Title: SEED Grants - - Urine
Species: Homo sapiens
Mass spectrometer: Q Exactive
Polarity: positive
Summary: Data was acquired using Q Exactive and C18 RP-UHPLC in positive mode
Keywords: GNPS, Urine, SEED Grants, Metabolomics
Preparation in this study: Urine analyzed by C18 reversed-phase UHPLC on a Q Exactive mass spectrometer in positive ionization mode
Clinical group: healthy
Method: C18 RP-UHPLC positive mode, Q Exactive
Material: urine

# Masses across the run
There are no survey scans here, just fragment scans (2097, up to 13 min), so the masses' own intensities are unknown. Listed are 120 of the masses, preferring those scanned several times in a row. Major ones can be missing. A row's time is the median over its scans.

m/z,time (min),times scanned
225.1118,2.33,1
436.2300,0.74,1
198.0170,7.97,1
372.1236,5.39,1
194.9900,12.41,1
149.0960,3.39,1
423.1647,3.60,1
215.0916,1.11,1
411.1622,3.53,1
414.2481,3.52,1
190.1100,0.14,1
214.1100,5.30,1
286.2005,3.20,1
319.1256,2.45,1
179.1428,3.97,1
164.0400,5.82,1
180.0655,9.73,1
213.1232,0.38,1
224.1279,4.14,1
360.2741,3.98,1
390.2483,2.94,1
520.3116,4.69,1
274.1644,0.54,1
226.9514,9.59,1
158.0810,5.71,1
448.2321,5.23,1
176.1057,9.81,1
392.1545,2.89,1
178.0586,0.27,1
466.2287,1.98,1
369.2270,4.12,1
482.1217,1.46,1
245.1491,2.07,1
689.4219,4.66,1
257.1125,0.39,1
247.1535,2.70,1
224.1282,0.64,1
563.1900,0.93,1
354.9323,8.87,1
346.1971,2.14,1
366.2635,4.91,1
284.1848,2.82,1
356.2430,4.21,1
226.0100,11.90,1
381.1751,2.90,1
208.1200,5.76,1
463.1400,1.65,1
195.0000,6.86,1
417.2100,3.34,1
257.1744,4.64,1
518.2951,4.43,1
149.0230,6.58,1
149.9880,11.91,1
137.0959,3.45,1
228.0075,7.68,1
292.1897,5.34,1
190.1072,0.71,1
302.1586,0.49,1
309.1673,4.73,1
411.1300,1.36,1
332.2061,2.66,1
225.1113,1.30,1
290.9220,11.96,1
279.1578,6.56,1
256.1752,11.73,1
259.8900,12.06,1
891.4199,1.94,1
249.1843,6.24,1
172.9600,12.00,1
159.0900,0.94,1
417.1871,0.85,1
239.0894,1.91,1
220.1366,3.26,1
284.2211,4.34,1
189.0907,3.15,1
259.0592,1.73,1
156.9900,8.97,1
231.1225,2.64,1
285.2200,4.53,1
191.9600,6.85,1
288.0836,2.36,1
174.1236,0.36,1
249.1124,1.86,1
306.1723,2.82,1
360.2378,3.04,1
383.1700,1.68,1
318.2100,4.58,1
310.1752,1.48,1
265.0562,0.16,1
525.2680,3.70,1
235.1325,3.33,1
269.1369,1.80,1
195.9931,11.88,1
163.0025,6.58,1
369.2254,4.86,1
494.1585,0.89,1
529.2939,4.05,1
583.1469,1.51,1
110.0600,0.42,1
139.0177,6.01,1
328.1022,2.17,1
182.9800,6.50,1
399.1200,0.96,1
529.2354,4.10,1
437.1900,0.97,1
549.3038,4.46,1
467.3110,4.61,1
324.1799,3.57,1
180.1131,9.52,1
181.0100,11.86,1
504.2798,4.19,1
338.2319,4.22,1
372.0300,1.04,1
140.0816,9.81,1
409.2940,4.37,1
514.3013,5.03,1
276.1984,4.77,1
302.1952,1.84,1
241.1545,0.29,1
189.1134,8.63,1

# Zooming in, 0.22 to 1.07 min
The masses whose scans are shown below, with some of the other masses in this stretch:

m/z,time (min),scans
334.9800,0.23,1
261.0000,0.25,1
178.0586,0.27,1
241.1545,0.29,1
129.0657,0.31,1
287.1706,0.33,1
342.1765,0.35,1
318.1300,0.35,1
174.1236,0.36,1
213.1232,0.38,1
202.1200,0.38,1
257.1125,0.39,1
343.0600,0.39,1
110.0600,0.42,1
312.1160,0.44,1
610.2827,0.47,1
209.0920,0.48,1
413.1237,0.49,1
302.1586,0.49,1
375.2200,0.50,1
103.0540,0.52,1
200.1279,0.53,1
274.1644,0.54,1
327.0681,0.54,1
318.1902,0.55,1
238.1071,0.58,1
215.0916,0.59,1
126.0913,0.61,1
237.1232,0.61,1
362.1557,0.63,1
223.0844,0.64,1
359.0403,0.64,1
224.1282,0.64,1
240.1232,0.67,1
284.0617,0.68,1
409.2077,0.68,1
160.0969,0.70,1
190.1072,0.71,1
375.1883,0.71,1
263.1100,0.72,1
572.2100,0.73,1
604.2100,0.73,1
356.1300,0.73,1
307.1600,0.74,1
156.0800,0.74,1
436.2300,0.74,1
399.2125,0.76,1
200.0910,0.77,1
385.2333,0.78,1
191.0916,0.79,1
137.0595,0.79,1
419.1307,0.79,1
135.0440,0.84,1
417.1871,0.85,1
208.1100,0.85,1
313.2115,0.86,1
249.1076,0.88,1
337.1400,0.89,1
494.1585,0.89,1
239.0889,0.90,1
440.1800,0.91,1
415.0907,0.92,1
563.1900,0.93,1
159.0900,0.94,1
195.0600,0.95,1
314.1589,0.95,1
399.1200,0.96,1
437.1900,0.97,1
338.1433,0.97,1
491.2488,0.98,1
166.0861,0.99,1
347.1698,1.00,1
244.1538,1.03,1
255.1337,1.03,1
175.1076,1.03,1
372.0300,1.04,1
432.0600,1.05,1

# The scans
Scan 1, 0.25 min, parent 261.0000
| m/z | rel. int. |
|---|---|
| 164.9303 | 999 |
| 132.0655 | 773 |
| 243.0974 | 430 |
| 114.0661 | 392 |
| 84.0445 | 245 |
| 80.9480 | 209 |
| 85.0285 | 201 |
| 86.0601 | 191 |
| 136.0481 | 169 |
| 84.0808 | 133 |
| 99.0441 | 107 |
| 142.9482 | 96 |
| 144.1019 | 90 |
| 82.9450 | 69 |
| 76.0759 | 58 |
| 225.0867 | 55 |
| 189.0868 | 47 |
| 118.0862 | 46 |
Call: Unknown.

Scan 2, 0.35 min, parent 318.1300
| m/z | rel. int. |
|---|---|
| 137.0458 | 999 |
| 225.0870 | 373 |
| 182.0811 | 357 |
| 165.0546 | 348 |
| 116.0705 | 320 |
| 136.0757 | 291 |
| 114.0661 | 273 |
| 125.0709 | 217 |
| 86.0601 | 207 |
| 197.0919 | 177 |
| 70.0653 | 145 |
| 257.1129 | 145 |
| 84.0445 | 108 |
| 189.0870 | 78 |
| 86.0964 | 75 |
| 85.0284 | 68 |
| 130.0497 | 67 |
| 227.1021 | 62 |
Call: Ion C12H20N3O7+, likely [M+H]+ of C12H19N3O7; structure open. A better scan would help confirm this.
Chance of each structure for C12H19N3O7 [M+H]+: <small>D</small>-Fructose-<small>L</small>-histidine, O=C(O)C(Cc1cnc[nH]1)NCC(=O)C(O)C(O)C(O)CO, p=0.16; N-(1-Deoxy-1-fructosyl)histidine, O=C(O)C(Cc1c[nH]cn1)NCC1(O)OC(CO)C(O)C1O, p=0.10; O=C(O)C(Cc1cnc[nH]1)NCC1(O)OCC(O)C(O)C1O, p=0.04; something else, p=0.70

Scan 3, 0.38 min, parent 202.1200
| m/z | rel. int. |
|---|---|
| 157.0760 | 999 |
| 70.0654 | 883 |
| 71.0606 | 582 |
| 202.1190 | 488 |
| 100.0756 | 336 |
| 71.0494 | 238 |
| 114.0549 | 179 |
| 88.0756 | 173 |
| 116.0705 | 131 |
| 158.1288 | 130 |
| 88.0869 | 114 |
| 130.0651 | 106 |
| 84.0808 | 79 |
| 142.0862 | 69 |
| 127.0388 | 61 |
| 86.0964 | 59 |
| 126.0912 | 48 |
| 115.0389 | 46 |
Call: Ion C8H16N3O3+, likely [M+H]+ of C8H15N3O3; structure open.

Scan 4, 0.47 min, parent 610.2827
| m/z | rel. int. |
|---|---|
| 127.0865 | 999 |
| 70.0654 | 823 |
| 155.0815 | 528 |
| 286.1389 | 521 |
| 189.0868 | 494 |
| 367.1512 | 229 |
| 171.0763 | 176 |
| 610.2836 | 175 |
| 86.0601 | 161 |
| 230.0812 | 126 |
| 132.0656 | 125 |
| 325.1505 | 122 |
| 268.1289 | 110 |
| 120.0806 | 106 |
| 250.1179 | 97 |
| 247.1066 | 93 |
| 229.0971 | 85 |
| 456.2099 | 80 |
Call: Tentatively NCC(=O)N1CCCC1C(=O)N1CC(O)CC1C(=O)NCC(=O)N1CCCC1C(=O)N1CC(O)CC1C(=O)NCC(=O)O or a related isomer (C26H39N7O10, [M+H]+).

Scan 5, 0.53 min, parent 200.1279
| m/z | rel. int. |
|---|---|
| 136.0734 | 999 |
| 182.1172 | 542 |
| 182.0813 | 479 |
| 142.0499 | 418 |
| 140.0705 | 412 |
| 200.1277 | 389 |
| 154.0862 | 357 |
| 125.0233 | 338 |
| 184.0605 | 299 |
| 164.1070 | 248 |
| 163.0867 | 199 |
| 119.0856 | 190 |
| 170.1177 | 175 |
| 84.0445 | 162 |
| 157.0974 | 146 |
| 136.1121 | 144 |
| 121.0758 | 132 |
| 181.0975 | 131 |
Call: Neutral losses: H2O to 182.1172, CH2O to 170.1177, 2 H2O to 164.1070, C2H6O to 154.0862. Ion formula probably C10H18NO3+.

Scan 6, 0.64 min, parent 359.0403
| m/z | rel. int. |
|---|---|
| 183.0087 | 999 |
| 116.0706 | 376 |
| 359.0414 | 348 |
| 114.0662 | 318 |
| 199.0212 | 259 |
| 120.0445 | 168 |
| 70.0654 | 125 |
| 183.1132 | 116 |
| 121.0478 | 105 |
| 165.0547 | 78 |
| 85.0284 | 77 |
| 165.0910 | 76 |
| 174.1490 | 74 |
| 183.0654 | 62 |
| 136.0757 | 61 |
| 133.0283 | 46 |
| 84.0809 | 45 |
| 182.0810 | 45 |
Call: Neutral losses: C6H8O6 to 183.0087. By mass alone: 136.0757 C8H10NO+, 116.0706 C5H10NO2+, 114.0662 C4H8N3O+, 85.0284 C4H5O2+, 70.0654 C4H8N+.

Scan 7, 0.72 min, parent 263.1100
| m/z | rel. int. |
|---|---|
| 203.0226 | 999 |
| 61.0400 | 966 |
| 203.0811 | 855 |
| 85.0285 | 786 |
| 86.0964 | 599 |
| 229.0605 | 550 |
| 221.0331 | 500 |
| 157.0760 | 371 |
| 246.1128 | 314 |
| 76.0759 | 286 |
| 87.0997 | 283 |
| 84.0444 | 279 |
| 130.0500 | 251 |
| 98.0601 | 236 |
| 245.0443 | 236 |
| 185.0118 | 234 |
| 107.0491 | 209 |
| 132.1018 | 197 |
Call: By mass alone: 130.0500 C5H8NO3+, 86.0964 C5H12N+, 85.0285 C4H5O2+, 84.0444 C4H6NO+, 76.0759 C3H10NO+. Commonly read as 86.0964 (leucine or isoleucine immonium), 84.0444 (glutamate or glutamine fragment), though other structures fit.

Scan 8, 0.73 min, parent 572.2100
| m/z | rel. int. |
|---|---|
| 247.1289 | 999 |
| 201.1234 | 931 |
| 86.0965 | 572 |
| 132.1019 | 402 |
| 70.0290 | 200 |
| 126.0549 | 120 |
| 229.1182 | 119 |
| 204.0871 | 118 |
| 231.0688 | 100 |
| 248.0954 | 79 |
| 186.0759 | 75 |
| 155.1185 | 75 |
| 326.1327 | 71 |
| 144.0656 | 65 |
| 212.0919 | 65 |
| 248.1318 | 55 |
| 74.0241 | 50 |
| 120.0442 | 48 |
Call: By mass alone: 155.1185 C8H15N2O+, 132.1019 C6H14NO2+, 126.0549 C6H8NO2+, 86.0965 C5H12N+, 70.0290 C3H4NO+. Commonly read as 86.0965 (leucine or isoleucine immonium), though other structures fit.

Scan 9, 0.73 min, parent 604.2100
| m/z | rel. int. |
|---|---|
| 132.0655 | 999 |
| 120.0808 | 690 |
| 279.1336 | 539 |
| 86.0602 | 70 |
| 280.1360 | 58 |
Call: By mass alone: 132.0655 C5H10NO3+, 120.0808 C8H10N+, 86.0602 C4H8NO+. Commonly read as 120.0808 (phenylalanine immonium), though other structures fit.

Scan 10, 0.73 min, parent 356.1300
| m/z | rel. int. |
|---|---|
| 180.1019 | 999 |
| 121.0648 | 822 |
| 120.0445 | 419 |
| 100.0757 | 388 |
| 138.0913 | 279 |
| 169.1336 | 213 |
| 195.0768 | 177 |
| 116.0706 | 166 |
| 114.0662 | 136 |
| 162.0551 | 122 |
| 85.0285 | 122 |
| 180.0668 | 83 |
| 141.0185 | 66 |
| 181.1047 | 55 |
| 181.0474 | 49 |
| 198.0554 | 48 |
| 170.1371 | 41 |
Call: By mass alone: 138.0913 C8H12NO+, 121.0648 C8H9O+, 116.0706 C5H10NO2+, 114.0662 C4H8N3O+, 100.0757 C5H10NO+.

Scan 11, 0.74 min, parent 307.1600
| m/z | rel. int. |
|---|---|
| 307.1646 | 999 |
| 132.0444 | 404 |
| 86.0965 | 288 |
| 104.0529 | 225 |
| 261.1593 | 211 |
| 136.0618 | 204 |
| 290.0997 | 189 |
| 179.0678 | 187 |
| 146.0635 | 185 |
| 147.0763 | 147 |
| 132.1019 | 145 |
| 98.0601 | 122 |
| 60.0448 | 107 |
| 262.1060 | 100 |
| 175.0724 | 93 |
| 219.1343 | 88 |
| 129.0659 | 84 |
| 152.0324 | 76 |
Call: By mass alone: 147.0763 C5H11N2O3+, 132.1019 C6H14NO2+, 98.0601 C5H8NO+, 86.0965 C5H12N+, 60.0448 C2H6NO+. Commonly read as 86.0965 (leucine or isoleucine immonium), though other structures fit.

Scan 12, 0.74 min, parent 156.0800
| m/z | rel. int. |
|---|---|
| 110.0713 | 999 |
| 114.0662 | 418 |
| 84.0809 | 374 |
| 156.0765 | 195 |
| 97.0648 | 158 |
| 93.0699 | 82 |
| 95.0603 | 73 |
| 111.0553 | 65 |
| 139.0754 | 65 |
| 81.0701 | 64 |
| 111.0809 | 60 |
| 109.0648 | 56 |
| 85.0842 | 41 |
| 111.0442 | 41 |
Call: By mass alone: 111.0809 C7H11O+, 109.0648 C7H9O+, 97.0648 C6H9O+, 93.0699 C7H9+, 81.0701 C6H9+.

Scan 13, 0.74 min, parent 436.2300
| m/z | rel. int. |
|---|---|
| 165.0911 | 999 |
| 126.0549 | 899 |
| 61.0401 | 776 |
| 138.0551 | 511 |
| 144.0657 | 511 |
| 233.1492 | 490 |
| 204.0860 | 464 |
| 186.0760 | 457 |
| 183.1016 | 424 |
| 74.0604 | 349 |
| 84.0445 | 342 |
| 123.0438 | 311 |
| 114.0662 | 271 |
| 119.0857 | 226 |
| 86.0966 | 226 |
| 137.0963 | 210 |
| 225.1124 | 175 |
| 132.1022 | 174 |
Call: By mass alone: 144.0657 C6H10NO3+, 138.0551 C7H8NO2+, 126.0549 C6H8NO2+, 84.0445 C4H6NO+, 74.0604 C3H8NO+. Commonly read as 84.0445 (glutamate or glutamine fragment), though other structures fit.

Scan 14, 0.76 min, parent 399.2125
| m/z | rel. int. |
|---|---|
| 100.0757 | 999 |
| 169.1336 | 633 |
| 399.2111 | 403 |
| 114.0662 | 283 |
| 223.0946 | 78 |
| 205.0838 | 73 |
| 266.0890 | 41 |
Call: By mass alone: 169.1336 C9H17N2O+, 114.0662 C4H8N3O+, 100.0757 C5H10NO+.

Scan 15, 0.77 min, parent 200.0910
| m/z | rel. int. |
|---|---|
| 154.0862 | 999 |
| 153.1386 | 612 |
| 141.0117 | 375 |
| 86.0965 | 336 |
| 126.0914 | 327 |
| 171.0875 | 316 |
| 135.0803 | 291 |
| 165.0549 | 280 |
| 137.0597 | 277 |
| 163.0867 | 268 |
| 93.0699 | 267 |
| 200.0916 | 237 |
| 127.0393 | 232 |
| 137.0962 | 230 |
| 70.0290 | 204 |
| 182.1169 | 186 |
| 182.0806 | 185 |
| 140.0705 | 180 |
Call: Composition C9H14NO4+; not identified further.
Chance of each structure for C9H13NO4 [M+H]+: Anticapsin, NC(CC1CCC(=O)C2OC12)C(=O)O, p=0.10; something else, p=0.90

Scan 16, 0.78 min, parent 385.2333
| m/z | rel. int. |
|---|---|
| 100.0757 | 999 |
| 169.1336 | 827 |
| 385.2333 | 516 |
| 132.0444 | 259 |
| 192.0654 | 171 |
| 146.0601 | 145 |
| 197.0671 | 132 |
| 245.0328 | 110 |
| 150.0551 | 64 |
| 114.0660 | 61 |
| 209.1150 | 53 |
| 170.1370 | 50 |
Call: By mass alone: 169.1336 C9H17N2O+, 114.0660 C4H8N3O+, 100.0757 C5H10NO+.

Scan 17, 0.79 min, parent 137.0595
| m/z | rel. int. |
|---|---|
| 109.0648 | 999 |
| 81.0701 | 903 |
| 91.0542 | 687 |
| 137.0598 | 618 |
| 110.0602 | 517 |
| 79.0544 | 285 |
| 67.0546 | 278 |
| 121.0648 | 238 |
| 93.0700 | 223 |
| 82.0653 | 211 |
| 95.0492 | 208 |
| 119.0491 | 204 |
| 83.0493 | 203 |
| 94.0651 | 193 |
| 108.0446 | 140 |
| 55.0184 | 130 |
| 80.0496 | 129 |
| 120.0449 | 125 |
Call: Composition C8H9O2+; not identified further.

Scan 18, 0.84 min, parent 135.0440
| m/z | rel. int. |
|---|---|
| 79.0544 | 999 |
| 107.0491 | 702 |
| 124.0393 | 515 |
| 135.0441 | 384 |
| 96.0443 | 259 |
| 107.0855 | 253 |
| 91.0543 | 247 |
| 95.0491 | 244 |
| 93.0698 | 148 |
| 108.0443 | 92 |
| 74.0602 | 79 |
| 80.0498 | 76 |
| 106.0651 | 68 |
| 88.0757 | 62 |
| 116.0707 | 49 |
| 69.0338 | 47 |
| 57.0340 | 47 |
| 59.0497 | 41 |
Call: Composition C8H7O2+; not identified further.

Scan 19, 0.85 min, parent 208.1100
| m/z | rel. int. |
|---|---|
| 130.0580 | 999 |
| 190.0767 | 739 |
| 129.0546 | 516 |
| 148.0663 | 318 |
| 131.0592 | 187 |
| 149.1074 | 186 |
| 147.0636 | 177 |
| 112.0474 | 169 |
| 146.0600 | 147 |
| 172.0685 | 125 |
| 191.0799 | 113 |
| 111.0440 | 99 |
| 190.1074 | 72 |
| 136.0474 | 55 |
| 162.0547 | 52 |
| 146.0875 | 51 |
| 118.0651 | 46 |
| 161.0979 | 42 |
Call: By mass alone: 149.1074 C9H13N2+, 129.0546 C6H9O3+, 111.0440 C6H7O2+.

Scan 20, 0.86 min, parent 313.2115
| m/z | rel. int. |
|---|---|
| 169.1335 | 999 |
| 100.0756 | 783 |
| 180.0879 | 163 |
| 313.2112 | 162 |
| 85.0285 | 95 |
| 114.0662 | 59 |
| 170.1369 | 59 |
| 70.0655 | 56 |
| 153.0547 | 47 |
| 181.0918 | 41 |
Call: By mass alone: 169.1335 C9H17N2O+, 100.0756 C5H10NO+, 85.0285 C4H5O2+, 70.0655 C4H8N+. Formula candidates: C16H29N2O4+, score 0.34.

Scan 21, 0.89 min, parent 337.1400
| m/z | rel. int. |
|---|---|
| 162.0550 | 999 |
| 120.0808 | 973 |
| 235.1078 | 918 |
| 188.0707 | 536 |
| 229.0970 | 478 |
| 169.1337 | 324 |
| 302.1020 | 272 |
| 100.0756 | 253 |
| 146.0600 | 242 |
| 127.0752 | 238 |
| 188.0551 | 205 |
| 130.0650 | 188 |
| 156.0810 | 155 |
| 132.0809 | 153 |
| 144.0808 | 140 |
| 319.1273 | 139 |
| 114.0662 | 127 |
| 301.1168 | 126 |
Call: Assigned product ions: 162.0550 C9H8NO2+, 120.0808 C8H10N+. Ion C16H21N2O6+, likely [M+H]+ of C16H20N2O6; structure open.

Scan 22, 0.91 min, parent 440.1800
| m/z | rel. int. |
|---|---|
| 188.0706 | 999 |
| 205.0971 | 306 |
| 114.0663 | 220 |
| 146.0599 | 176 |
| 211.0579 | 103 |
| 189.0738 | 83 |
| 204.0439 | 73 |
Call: Formula candidates: C23H26N3O6+, score 0.25.

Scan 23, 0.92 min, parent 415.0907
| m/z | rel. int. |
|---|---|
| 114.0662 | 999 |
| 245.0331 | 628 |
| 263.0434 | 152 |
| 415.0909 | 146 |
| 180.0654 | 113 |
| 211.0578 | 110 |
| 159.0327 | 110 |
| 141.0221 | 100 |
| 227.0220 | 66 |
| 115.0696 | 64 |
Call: Reads as metal adduct ion.

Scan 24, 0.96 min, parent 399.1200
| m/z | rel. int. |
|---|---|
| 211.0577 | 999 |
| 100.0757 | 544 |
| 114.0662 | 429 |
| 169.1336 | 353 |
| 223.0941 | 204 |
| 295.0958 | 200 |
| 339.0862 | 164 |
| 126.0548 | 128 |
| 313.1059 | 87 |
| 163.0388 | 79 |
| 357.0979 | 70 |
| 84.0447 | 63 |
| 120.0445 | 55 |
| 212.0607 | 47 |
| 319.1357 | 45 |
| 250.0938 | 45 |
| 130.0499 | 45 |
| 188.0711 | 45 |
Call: By mass alone: 169.1336 C9H17N2O+, 126.0548 C6H8NO2+, 100.0757 C5H10NO+, 84.0447 C4H6NO+.

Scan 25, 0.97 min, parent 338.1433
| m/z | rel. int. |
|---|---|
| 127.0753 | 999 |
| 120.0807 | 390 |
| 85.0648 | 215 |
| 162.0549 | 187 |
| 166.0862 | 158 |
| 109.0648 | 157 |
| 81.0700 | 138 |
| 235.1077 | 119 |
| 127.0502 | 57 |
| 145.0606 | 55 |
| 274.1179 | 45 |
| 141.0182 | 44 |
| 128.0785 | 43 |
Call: Fragments: 127.0753 C7H11O2+, 85.0648 C5H9O+. Composition C13H24NO9+; not identified further.

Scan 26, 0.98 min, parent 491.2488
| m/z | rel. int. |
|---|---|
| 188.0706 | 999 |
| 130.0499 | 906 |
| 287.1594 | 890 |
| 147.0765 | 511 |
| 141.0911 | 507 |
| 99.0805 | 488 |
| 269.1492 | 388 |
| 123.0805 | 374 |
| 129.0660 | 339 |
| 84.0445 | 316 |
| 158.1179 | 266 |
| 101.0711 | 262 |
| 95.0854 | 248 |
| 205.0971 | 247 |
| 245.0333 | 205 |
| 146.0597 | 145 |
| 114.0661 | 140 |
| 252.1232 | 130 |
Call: Ion C24H35N4O7+, likely [M+H]+ of C24H34N4O7; structure open.

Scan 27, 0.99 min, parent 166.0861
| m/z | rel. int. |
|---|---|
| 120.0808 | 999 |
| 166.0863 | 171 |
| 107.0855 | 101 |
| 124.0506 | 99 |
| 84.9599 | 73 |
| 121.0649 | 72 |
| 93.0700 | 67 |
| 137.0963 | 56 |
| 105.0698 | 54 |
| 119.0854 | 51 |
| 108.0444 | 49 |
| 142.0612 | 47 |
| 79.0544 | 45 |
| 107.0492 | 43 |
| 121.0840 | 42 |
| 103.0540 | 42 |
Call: Composition C9H12NO2+; not identified further.

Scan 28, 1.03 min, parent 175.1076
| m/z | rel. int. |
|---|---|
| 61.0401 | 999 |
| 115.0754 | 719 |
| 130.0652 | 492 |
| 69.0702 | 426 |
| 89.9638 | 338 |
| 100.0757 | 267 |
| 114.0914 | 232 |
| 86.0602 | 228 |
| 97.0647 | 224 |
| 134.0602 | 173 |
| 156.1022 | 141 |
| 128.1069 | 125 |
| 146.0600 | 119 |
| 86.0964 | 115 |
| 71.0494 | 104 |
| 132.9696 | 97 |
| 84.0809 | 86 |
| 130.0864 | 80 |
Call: Ion C7H15N2O3+, likely [M+H]+ of C7H14N2O3; structure open.

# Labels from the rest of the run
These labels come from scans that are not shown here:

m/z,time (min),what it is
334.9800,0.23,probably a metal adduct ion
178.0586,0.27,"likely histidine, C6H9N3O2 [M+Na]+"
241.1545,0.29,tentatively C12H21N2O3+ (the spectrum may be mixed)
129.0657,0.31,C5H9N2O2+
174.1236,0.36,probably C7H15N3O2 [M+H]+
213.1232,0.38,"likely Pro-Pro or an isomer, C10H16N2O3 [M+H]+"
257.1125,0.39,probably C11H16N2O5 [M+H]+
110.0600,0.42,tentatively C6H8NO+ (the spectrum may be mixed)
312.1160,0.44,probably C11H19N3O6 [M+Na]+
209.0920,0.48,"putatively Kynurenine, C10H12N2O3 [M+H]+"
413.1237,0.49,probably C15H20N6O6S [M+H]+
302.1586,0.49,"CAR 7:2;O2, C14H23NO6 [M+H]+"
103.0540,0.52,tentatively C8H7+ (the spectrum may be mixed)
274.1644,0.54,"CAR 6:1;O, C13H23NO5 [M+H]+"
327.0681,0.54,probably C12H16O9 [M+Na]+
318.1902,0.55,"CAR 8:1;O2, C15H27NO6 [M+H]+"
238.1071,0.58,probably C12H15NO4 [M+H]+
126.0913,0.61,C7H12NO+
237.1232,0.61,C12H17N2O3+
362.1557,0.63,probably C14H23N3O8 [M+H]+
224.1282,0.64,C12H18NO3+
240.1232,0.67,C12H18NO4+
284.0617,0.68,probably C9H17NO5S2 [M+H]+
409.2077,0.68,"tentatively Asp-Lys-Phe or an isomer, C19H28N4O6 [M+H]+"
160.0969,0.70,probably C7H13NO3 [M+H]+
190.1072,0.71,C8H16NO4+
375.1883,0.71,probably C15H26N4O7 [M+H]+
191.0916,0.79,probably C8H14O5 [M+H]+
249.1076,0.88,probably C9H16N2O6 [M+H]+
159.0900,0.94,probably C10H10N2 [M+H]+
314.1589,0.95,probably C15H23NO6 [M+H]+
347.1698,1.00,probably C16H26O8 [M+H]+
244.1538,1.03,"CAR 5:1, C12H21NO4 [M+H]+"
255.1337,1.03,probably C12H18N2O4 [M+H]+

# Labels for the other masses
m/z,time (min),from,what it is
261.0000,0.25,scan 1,unknown
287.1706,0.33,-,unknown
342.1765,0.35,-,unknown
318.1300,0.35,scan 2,probably C12H19N3O7 [M+H]+
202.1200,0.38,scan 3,probably C8H15N3O3 [M+H]+
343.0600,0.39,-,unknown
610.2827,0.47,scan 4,"tentatively NCC(=O)N1CCCC1C(=O)N1CC(O)CC1C(=O)NCC(=O)N1CCCC1C(=O)N1CC(O)CC1C(=O)NCC(=O)O or an isomer, C26H39N7O10 [M+H]+"
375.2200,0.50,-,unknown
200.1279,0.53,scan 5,tentatively C10H18NO3+
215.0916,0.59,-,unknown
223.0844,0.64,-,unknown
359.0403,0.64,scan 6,unknown
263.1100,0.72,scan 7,unknown
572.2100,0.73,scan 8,unknown
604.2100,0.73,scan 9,unknown
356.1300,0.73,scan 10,unknown
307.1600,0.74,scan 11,unknown
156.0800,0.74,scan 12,unknown
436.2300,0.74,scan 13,unknown
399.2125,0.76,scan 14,unknown
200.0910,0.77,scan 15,C9H14NO4+
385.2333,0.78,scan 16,unknown
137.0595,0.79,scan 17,C8H9O2+
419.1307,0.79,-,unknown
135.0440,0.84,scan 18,C8H7O2+
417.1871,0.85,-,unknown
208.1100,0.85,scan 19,unknown
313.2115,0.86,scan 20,unknown
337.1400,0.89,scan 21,probably C16H20N2O6 [M+H]+
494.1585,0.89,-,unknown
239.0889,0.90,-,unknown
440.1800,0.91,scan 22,unknown
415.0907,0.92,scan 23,probably a metal adduct ion
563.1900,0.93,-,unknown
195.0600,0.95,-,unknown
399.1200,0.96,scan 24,unknown
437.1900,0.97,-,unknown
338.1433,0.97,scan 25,C13H24NO9+
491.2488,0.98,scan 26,probably C24H34N4O7 [M+H]+
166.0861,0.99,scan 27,C9H12NO2+
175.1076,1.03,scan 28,probably C7H14N2O3 [M+H]+
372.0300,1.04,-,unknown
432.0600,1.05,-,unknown